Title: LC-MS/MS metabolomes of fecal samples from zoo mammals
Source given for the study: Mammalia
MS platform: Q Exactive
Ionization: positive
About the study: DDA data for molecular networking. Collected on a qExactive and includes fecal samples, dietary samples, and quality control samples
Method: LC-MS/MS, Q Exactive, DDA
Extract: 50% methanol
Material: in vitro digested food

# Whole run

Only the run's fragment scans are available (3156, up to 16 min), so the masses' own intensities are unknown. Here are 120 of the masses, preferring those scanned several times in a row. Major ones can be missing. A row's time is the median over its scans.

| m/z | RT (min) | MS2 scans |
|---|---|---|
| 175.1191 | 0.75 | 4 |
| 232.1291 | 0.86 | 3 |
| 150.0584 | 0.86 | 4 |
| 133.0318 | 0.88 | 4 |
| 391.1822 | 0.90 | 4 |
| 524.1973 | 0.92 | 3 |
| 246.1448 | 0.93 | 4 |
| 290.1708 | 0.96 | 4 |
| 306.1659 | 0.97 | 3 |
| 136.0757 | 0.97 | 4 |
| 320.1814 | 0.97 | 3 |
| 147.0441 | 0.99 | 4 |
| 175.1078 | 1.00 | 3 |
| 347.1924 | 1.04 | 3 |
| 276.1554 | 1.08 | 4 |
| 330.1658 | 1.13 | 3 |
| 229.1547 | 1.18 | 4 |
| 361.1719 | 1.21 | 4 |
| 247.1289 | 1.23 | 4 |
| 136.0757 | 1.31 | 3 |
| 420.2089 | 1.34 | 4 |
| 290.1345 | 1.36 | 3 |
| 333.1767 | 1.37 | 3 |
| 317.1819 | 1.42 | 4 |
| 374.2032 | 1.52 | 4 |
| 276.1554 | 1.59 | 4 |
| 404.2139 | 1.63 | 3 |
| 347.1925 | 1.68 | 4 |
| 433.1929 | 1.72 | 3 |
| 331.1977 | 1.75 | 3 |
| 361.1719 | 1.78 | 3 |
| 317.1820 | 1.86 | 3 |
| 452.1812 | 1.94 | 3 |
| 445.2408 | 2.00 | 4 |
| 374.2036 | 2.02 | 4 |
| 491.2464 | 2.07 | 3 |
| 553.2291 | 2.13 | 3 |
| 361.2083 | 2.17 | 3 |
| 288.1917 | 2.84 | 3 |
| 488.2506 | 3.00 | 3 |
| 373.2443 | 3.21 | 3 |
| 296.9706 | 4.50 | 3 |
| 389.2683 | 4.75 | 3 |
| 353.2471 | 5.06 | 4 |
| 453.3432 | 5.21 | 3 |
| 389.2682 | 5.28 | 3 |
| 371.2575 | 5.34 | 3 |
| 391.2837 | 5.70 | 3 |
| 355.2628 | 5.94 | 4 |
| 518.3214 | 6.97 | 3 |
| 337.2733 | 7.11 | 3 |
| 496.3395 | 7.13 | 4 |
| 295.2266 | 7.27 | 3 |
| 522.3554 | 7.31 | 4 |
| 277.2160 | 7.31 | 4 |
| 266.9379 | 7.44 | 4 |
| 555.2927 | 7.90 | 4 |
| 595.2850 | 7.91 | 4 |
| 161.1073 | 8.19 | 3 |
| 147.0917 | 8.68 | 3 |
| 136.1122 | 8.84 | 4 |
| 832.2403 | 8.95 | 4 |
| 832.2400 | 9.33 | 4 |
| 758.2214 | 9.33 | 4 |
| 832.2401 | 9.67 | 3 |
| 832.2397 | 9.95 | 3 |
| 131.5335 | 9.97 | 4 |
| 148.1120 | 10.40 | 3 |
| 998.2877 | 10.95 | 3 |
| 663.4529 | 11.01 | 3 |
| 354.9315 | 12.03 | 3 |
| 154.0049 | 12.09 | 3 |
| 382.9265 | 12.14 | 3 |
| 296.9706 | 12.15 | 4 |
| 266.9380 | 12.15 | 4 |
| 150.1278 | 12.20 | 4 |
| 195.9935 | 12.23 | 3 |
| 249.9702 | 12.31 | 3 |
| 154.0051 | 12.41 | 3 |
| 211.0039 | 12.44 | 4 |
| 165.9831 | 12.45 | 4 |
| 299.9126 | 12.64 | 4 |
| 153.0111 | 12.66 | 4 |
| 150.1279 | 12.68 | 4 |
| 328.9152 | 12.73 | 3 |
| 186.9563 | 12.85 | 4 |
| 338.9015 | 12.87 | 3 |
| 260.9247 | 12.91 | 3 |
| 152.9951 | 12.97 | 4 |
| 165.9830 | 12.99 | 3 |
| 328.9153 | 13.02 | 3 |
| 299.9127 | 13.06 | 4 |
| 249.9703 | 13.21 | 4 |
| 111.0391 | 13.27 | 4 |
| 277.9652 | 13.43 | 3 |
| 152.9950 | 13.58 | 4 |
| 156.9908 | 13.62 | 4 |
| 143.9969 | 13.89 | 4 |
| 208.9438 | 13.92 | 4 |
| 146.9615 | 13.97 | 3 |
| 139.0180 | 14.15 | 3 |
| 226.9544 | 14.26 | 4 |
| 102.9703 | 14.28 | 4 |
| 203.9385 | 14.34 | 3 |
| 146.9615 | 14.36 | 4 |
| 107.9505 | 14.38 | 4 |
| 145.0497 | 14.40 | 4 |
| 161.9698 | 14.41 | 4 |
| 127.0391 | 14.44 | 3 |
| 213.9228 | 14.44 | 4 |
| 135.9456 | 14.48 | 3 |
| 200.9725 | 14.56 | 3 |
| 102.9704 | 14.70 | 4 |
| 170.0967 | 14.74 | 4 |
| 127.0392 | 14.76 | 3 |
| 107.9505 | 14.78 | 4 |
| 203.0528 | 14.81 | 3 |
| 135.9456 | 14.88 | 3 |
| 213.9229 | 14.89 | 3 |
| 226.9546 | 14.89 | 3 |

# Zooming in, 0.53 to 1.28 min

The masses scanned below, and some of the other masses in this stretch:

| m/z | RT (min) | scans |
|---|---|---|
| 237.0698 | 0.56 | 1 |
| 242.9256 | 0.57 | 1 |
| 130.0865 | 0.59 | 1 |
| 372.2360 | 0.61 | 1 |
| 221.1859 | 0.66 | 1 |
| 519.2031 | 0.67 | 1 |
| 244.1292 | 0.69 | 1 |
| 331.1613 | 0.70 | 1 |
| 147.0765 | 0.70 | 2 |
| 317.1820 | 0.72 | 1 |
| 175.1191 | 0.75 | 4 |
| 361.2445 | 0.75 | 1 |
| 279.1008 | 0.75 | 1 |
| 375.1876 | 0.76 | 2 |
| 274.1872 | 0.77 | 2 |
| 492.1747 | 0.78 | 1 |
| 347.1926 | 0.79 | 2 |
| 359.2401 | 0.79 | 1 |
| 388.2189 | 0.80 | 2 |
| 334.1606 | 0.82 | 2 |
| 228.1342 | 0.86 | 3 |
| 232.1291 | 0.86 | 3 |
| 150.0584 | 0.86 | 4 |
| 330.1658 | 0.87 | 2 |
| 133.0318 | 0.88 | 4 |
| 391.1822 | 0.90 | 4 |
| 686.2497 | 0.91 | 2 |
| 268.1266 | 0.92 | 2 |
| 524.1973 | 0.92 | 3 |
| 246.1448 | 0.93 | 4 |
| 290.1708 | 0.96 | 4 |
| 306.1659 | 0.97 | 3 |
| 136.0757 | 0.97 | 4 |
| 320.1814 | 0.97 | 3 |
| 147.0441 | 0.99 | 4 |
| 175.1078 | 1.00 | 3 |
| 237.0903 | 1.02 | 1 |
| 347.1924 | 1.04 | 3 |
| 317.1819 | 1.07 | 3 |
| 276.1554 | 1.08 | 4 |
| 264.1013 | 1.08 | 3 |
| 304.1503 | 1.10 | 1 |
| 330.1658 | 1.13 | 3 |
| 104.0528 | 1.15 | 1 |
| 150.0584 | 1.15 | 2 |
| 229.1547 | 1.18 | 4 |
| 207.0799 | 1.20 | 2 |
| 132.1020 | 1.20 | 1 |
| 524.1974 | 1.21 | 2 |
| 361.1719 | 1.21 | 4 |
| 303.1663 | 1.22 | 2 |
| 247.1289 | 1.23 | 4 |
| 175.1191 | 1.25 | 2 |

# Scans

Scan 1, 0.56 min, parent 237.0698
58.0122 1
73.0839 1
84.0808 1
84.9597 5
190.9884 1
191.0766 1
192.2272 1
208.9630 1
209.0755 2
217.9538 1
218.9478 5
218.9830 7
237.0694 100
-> Losses from the precursor: CO to 209.0755. Fragments with one fitting formula: 84.0808 C5H10N+. No formula scored well. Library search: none.

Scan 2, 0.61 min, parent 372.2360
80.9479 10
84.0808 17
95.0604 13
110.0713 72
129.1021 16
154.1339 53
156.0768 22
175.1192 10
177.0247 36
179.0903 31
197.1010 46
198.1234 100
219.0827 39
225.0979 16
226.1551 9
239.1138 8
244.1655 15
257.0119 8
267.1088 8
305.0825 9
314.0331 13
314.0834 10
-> Fragments with one fitting formula: 156.0768 C6H10N3O2+, 154.1339 C8H16N3+, 129.1021 C6H13N2O+, 110.0713 C5H8N3+, 95.0604 C5H7N2+, 84.0808 C5H10N+. No formula scored well. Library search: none.

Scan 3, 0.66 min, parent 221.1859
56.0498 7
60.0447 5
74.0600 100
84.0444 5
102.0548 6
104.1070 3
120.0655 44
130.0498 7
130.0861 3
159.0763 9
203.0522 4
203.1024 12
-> Best ion formula, uncertain: C10H25N2O3+. Class: Carboxylic acids and derivatives.
Peak assignments:
56.0498: C3H6N+
60.0447: C2H6NO+
74.0600: C3H8NO+
84.0444: C4H6NO+
102.0548: C4H8NO2+
120.0655: C4H10NO3+

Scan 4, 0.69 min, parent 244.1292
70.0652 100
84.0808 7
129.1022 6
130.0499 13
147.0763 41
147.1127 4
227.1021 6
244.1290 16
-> [M+H]+ of C10H17N3O4; probably Pro-Gln, NC(=O)CCC(NC(=O)C1CCCN1)C(=O)O or a near isomer.
Structure candidates for C10H17N3O4 [M+H]+, most likely first:
41% Pro-Gln, NC(=O)CCC(NC(=O)C1CCCN1)C(=O)O
59% not listed
Peak assignments:
70.0652: C4H8N+
84.0808: C5H10N+
129.1022: C6H13N2O+
130.0499: C5H8NO3+
147.0763: C5H11N2O3+ (C5H7NO lost)
147.1127: C6H15N2O2+ (C4H3NO2 lost)
227.1021: C10H15N2O4+ (NH3 lost)
244.1290: C10H18N3O4+ precursor

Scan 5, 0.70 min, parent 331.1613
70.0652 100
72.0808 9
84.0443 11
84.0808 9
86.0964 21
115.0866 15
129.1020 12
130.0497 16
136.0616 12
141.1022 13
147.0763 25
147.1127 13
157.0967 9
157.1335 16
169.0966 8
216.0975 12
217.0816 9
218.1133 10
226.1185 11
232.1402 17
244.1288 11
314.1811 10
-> Composition C13H23N4O6+; not identified further. A better scan would help confirm this.
Peak assignments:
70.0652: C4H8N+
72.0808: C4H10N+
84.0443: C4H6NO+
84.0808: C5H10N+
86.0964: C5H12N+
115.0866: C5H11N2O+
129.1020: C6H13N2O+
130.0497: C5H8NO3+
141.1022: C7H13N2O+
147.0763: C5H11N2O3+
147.1127: C6H15N2O2+
157.0967: C7H13N2O2+
157.1335: C8H17N2O+
169.0966: C8H13N2O2+
216.0975: C8H14N3O4+
217.0816: C8H13N2O5+
218.1133: C8H16N3O4+
226.1185: C10H16N3O3+
244.1288: C10H18N3O4+ (C3H5NO2 lost)

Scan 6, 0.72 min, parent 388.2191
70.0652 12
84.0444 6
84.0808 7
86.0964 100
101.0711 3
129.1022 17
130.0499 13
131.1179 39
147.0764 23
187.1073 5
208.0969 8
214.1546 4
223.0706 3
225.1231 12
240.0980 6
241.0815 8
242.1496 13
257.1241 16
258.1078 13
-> [M+H]+ of C16H29N5O6; a weak lead is Leu-Gln-Gln, CC(C)CC(N)C(=O)NC(CCC(N)=O)C(=O)NC(CCC(N)=O)C(=O)O or something close to it.
Peak assignments:
70.0652: C4H8N+
84.0444: C4H6NO+
84.0808: C5H10N+
86.0964: C5H12N+
129.1022: C6H13N2O+
130.0499: C5H8NO3+
131.1179: C6H15N2O+
147.0764: C5H11N2O3+
187.1073: C8H15N2O3+
208.0969: C11H14NO3+
225.1231: C11H17N2O3+
240.0980: C10H14N3O4+
241.0815: C10H13N2O5+
242.1496: C11H20N3O3+
257.1241: C10H17N4O4+
258.1078: C10H16N3O5+

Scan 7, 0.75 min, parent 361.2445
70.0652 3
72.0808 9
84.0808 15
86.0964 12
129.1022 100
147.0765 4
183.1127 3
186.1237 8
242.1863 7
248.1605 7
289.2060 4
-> [M+H]+ of C16H32N4O5; a weak lead is Leu-Lys-Thr, CC(C)CC(N)C(=O)NC(CCCCN)C(=O)NC(C(=O)O)C(C)O or something close to it. Class: Polypeptides.
Peak assignments:
72.0808: C4H10N+
84.0808: C5H10N+
86.0964: C5H12N+
129.1022: C6H13N2O+
147.0765: C5H11N2O3+
186.1237: C8H16N3O2+
242.1863: C12H24N3O2+
248.1605: C10H22N3O4+

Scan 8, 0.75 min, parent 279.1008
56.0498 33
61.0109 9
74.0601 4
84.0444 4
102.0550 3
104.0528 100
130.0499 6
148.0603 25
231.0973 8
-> Likely formula C10H18N2O5S ([M+H]+, ion C10H19N2O5S+).
Structure candidates for C10H18N2O5S [M+H]+, most likely first:
59% Met-Glu, CSCCC(N)C(=O)NC(CCC(=O)O)C(=O)O
41% not listed
Peak assignments:
56.0498: C3H6N+
61.0109: C2H5S+
84.0444: C4H6NO+
104.0528: C4H10NS+
130.0499: C5H8NO3+
148.0603: C5H10NO4+
231.0973: C9H15N2O5+ (CH4S lost)

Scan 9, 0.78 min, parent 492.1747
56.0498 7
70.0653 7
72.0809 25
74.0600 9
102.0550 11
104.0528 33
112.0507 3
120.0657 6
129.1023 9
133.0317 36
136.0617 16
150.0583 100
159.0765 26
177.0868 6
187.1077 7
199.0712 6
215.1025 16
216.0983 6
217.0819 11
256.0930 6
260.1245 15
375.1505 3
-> Fragments with one fitting formula: 159.0765 C6H11N2O3+, 136.0617 C5H6N5+, 129.1023 C6H13N2O+, 120.0657 C4H10NO3+, 102.0550 C4H8NO2+, 74.0600 C3H8NO+, 72.0809 C4H10N+, 70.0653 C4H8N+, 56.0498 C3H6N+. No formula scored well. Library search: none.

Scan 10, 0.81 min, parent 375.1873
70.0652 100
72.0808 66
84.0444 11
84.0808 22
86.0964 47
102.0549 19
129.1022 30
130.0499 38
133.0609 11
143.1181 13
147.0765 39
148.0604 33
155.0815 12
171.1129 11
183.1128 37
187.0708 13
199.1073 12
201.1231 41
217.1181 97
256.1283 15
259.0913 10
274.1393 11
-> [M+H]+ of C15H26N4O7; a weak lead is Leu-Asp-Gln, CC(C)CC(N)C(=O)NC(CC(=O)O)C(=O)NC(CCC(N)=O)C(=O)O or something close to it.
Peak assignments:
70.0652: C4H8N+
72.0808: C4H10N+
84.0444: C4H6NO+
84.0808: C5H10N+
86.0964: C5H12N+
102.0549: C4H8NO2+
129.1022: C6H13N2O+
130.0499: C5H8NO3+
133.0609: C4H9N2O3+
143.1181: C7H15N2O+
147.0765: C5H11N2O3+
148.0604: C5H10NO4+
155.0815: C7H11N2O2+
171.1129: C8H15N2O2+
183.1128: C9H15N2O2+
187.0708: C7H11N2O4+
199.1073: C9H15N2O3+
201.1231: C9H17N2O3+
217.1181: C9H17N2O4+
256.1283: C11H18N3O4+
274.1393: C11H20N3O5+

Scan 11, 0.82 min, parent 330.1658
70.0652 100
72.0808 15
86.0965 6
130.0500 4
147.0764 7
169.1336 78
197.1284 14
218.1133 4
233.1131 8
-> [M+H]+ of C14H23N3O6; probably Pro-Val-Asp, CC(C)C(NC(=O)C1CCCN1)C(=O)NC(CC(=O)O)C(=O)O or a near isomer.
Peak assignments:
70.0652: C4H8N+
72.0808: C4H10N+
86.0965: C5H12N+
130.0500: C5H8NO3+
147.0764: C5H11N2O3+
169.1336: C9H17N2O+
197.1284: C10H17N2O2+
233.1131: C9H17N2O5+ (C5H7NO lost)

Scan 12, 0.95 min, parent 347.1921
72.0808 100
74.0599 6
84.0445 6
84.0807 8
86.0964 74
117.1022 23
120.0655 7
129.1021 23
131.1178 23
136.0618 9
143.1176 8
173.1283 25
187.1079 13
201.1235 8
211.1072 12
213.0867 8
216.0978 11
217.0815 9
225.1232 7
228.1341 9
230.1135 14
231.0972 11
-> Likely formula C14H26N4O6 ([M+H]+, ion C14H27N4O6+).
Structure candidates for C14H26N4O6 [M+H]+, most likely first:
10% Leu-Gln-Ser, CC(C)CC(N)C(=O)NC(CCC(N)=O)C(=O)NC(CO)C(=O)O
4% Ile-Gln-Ser, CCC(C)C(N)C(=O)NC(CCC(N)=O)C(=O)NC(CO)C(=O)O
86% not listed
Peak assignments:
72.0808: C4H10N+
74.0599: C3H8NO+
84.0445: C4H6NO+
84.0807: C5H10N+
86.0964: C5H12N+
117.1022: C5H13N2O+
120.0655: C4H10NO3+
129.1021: C6H13N2O+
131.1178: C6H15N2O+
143.1176: C7H15N2O+
173.1283: C8H17N2O2+
187.1079: C8H15N2O3+
201.1235: C9H17N2O3+
211.1072: C10H15N2O3+
213.0867: C9H13N2O4+
216.0978: C8H14N3O4+
217.0815: C8H13N2O5+
225.1232: C11H17N2O3+
228.1341: C10H18N3O3+
230.1135: C9H16N3O4+
231.0972: C9H15N2O5+

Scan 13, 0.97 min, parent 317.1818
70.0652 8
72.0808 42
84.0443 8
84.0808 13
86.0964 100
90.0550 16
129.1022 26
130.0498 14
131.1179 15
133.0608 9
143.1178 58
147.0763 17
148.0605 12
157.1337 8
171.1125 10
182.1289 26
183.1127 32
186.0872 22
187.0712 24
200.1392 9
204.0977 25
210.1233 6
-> Likely formula C13H24N4O5 ([M+H]+, ion C13H25N4O5+).
Peak assignments:
70.0652: C4H8N+
72.0808: C4H10N+
84.0443: C4H6NO+
84.0808: C5H10N+
86.0964: C5H12N+
90.0550: C3H8NO2+
129.1022: C6H13N2O+
130.0498: C5H8NO3+
131.1179: C6H15N2O+
133.0608: C4H9N2O3+
143.1178: C7H15N2O+
147.0763: C5H11N2O3+
148.0605: C5H10NO4+
157.1337: C8H17N2O+
171.1125: C8H15N2O2+
182.1289: C9H16N3O+
183.1127: C9H15N2O2+
186.0872: C7H12N3O3+
187.0712: C7H11N2O4+
200.1392: C9H18N3O2+
204.0977: C7H14N3O4+
210.1233: C10H16N3O2+

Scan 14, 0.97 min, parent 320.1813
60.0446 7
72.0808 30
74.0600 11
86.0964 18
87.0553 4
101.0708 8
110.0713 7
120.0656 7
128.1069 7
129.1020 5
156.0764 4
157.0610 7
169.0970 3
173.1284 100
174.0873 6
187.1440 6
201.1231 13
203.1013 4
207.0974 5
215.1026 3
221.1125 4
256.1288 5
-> Likely formula C13H25N3O6 ([M+H]+, ion C13H26N3O6+).
Structure candidates for C13H25N3O6 [M+H]+, most likely first:
46% Thr-Val-Thr, CC(C)C(NC(=O)C(N)C(C)O)C(=O)NC(C(=O)O)C(C)O
54% not listed
Peak assignments:
60.0446: C2H6NO+
72.0808: C4H10N+
74.0600: C3H8NO+
86.0964: C5H12N+
87.0553: C3H7N2O+
101.0708: C4H9N2O+
110.0713: C5H8N3+
120.0656: C4H10NO3+
128.1069: C7H14NO+
129.1020: C6H13N2O+
157.0610: C6H9N2O3+
173.1284: C8H17N2O2+
174.0873: C6H12N3O3+
187.1440: C9H19N2O2+
201.1231: C9H17N2O3+
207.0974: C7H15N2O5+
256.1288: C11H18N3O4+

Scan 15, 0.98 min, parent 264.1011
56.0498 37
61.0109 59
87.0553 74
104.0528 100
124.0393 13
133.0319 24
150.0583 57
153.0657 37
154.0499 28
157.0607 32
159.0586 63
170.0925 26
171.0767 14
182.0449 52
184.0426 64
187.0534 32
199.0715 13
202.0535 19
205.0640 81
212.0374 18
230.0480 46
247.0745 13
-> Likely formula C9H17N3O4S ([M+H]+, ion C9H18N3O4S+). Class: Carboxylic acids and derivatives.
Structure candidates for C9H17N3O4S [M+H]+, most likely first:
47% Asn-Met, CSCCC(NC(=O)C(N)CC(N)=O)C(=O)O
53% not listed
Peak assignments:
56.0498: C3H6N+
61.0109: C2H5S+
87.0553: C3H7N2O+
104.0528: C4H10NS+
124.0393: C6H6NO2+
133.0319: C5H9O2S+
150.0583: C5H12NO2S+
153.0657: C7H9N2O2+
154.0499: C7H8NO3+
157.0607: C6H9N2O3+
159.0586: C6H11N2OS+
170.0925: C7H12N3O2+ (C2H6O2S lost)
171.0767: C7H11N2O3+ (C2H7NOS lost)
184.0426: C8H10NO2S+
187.0534: C7H11N2O2S+ (C2H7NO2 lost)
199.0715: C8H11N2O4+
202.0535: C8H12NO3S+ (CH6N2O lost)
205.0640: C7H13N2O3S+ (C2H5NO lost)
247.0745: C9H15N2O4S+ (NH3 lost)

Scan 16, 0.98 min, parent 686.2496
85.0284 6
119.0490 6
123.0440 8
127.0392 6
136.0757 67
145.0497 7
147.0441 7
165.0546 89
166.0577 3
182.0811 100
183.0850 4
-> The ion is best explained as C27H44NO19+.
Peak assignments:
85.0284: C4H5O2+
119.0490: C8H7O+
123.0440: C7H7O2+
127.0392: C6H7O3+
145.0497: C6H9O4+
147.0441: C9H7O2+
165.0546: C9H9O3+
182.0811: C9H12NO3+

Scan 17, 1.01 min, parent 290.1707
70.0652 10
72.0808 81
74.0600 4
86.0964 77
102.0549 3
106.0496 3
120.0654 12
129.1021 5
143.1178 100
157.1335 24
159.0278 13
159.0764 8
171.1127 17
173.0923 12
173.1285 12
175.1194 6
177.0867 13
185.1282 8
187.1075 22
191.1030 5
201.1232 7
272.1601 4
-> Likely formula C12H23N3O5 ([M+H]+, ion C12H24N3O5+).
Peak assignments:
70.0652: C4H8N+
72.0808: C4H10N+
86.0964: C5H12N+
120.0654: C4H10NO3+
129.1021: C6H13N2O+
143.1178: C7H15N2O+
157.1335: C8H17N2O+
159.0764: C6H11N2O3+
171.1127: C8H15N2O2+
173.0923: C7H13N2O3+
173.1285: C8H17N2O2+
177.0867: C6H13N2O4+
185.1282: C9H17N2O2+
187.1075: C8H15N2O3+
191.1030: C7H15N2O4+ (C5H9NO lost)
201.1232: C9H17N2O3+ (C3H7NO2 lost)
272.1601: C12H22N3O4+ (H2O lost)

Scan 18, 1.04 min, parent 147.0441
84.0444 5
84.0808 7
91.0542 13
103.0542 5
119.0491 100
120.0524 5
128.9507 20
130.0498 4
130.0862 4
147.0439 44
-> Composition C9H7O2+; not identified further. Possibly formed in the source.
Peak assignments:
91.0542: C7H7+ (C2O2 lost)
103.0542: C8H7+ (CO2 lost)
119.0491: C8H7O+ (CO lost)
147.0439: C9H7O2+ precursor

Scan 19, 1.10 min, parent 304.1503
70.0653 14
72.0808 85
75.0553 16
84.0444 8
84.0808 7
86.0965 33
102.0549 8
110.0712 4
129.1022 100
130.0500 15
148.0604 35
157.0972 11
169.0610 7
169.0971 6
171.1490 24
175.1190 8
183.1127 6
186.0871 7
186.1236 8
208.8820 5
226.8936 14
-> [M+H]+ of C12H21N3O6; a weak lead is Val-Gly-Glu, CC(C)C(N)C(=O)NCC(=O)NC(CCC(=O)O)C(=O)O or something close to it.
Structure candidates for C12H21N3O6 [M+H]+, most likely first:
25% Val-Gly-Glu, CC(C)C(N)C(=O)NCC(=O)NC(CCC(=O)O)C(=O)O
3% Gly-Val-Glu, CC(C)C(NC(=O)CN)C(=O)NC(CCC(=O)O)C(=O)O
72% not listed
Peak assignments:
70.0653: C4H8N+
72.0808: C4H10N+
75.0553: C2H7N2O+
84.0444: C4H6NO+
84.0808: C5H10N+
86.0965: C5H12N+
102.0549: C4H8NO2+
110.0712: C5H8N3+
129.1022: C6H13N2O+
130.0500: C5H8NO3+
148.0604: C5H10NO4+
157.0972: C7H13N2O2+
169.0610: C7H9N2O3+
169.0971: C8H13N2O2+
171.1490: C9H19N2O+
183.1127: C9H15N2O2+
186.0871: C7H12N3O3+
186.1236: C8H16N3O2+

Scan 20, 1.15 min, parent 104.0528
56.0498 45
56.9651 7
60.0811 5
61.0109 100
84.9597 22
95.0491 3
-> Composition C4H10NS+; not identified further. Possibly formed in the source.
Peak assignments:
56.0498: C3H6N+ (CH4S lost)
60.0811: C3H10N+ (CS lost)
61.0109: C2H5S+ (C2H5N lost)

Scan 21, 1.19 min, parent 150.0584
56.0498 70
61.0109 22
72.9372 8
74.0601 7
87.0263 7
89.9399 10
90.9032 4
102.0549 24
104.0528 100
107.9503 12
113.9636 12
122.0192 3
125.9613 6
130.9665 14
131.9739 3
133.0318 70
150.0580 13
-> Level 2: Methionine | C5H11NO2S | [M+H]+ | CSCCC(N)C(=O)O.
Peak assignments:
56.0498: C3H6N+ (C2H6O2S lost)
61.0109: C2H5S+ (C3H7NO2 lost)
74.0601: C3H8NO+ (C2H4OS lost)
87.0263: C4H7S+ (CH5NO2 lost)
102.0549: C4H8NO2+ (CH4S lost)
104.0528: C4H10NS+ (CH2O2 lost)
133.0318: C5H9O2S+ (NH3 lost)
150.0580: C5H12NO2S+ precursor

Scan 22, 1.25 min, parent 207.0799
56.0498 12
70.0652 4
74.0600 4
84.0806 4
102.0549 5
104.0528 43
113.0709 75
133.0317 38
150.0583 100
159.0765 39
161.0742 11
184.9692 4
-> Level 2: Glycyl-dl-methionine | C7H14N2O3S | [M+H]+ | CSCCC(NC(=O)CN)C(=O)O.
Peak assignments:
56.0498: C3H6N+
70.0652: C4H8N+
74.0600: C3H8NO+
84.0806: C5H10N+
102.0549: C4H8NO2+
104.0528: C4H10NS+
113.0709: C5H9N2O+ (C2H6O2S lost)
133.0317: C5H9O2S+ (*C(CCSC)C(=O)O)
150.0583: C5H12NO2S+ (*NC(CCSC)C(=O)O)
159.0765: C6H11N2O3+ (CH4S lost)
161.0742: C6H13N2OS+ (CH2O2 lost)

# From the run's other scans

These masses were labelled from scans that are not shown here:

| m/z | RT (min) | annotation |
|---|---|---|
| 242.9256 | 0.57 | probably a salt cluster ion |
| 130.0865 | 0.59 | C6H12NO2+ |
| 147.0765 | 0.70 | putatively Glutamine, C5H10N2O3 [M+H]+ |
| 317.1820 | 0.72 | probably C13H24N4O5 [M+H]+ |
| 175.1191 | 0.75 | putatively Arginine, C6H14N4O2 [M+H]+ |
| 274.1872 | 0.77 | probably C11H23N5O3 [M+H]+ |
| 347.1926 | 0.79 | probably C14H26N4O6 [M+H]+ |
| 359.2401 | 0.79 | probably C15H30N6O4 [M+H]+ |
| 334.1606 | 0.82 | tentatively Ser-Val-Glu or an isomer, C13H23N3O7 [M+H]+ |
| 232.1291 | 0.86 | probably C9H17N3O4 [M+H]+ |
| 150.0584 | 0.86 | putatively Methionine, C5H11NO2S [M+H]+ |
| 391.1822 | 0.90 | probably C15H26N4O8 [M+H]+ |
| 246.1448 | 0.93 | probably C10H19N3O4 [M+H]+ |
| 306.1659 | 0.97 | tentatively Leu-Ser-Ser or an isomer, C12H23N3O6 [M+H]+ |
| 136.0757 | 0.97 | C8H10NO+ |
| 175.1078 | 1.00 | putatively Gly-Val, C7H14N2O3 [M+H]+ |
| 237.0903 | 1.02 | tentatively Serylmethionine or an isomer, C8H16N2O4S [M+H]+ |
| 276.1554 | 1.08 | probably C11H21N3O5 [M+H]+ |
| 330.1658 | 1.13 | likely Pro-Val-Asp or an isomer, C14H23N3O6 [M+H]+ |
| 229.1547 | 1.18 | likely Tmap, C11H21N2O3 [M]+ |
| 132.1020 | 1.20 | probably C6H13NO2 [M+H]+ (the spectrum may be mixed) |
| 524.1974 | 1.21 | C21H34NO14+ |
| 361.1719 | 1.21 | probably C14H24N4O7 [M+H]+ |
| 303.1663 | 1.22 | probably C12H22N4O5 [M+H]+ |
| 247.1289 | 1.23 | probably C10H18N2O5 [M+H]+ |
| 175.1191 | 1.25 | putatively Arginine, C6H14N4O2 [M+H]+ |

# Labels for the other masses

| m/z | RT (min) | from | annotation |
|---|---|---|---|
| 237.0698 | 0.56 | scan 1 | unknown |
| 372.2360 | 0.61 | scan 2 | unknown |
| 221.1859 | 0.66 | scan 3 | tentatively C10H25N2O3+ |
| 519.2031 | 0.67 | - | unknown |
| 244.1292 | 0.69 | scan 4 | likely Pro-Gln or an isomer, C10H17N3O4 [M+H]+ |
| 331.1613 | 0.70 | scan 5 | probably C13H23N4O6+ |
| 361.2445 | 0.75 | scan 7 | tentatively Leu-Lys-Thr or an isomer, C16H32N4O5 [M+H]+ |
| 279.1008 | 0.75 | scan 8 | probably C10H18N2O5S [M+H]+ |
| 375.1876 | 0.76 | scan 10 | tentatively Leu-Asp-Gln or an isomer, C15H26N4O7 [M+H]+ |
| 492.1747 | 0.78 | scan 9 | unknown |
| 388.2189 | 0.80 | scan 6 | tentatively Leu-Gln-Gln or an isomer, C16H29N5O6 [M+H]+ |
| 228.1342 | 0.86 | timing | probably [M+H-H2O]+ of the molecule that gives 246.1448 (C10H19N3O4) |
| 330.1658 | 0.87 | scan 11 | likely Pro-Val-Asp or an isomer, C14H23N3O6 [M+H]+ |
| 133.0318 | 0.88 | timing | probably [M+H-NH3]+ of the molecule that gives 150.0584 (putatively Methionine) |
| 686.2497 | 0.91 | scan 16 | C27H44NO19+ |
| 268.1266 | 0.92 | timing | probably [M+Na]+ of the molecule that gives 246.1448 (C10H19N3O4) |
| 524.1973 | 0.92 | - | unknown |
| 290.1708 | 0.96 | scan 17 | probably C12H23N3O5 [M+H]+ |
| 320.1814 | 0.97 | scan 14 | probably C13H25N3O6 [M+H]+ |
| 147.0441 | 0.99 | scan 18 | C9H7O2+ |
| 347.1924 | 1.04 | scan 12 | probably C14H26N4O6 [M+H]+ |
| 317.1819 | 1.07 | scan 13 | probably C13H24N4O5 [M+H]+ |
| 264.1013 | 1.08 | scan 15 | probably C9H17N3O4S [M+H]+ |
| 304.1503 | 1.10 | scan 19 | tentatively Val-Gly-Glu or an isomer, C12H21N3O6 [M+H]+ |
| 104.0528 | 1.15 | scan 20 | C4H10NS+ |
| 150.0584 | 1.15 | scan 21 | putatively Methionine, C5H11NO2S [M+H]+ |
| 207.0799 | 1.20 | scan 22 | putatively Glycyl-dl-methionine, C7H14N2O3S [M+H]+ |

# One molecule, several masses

- At 0.86 min, 2 masses probably come from one molecule, putatively Methionine (C5H11NO2S): 150.0584 [M+H]+ and 133.0318 [M+H-NH3]+.
- At 0.93 min, 3 masses probably come from one molecule, C10H19N3O4: 246.1448 [M+H]+, 268.1266 [M+Na]+ and 228.1342 [M+H-H2O]+.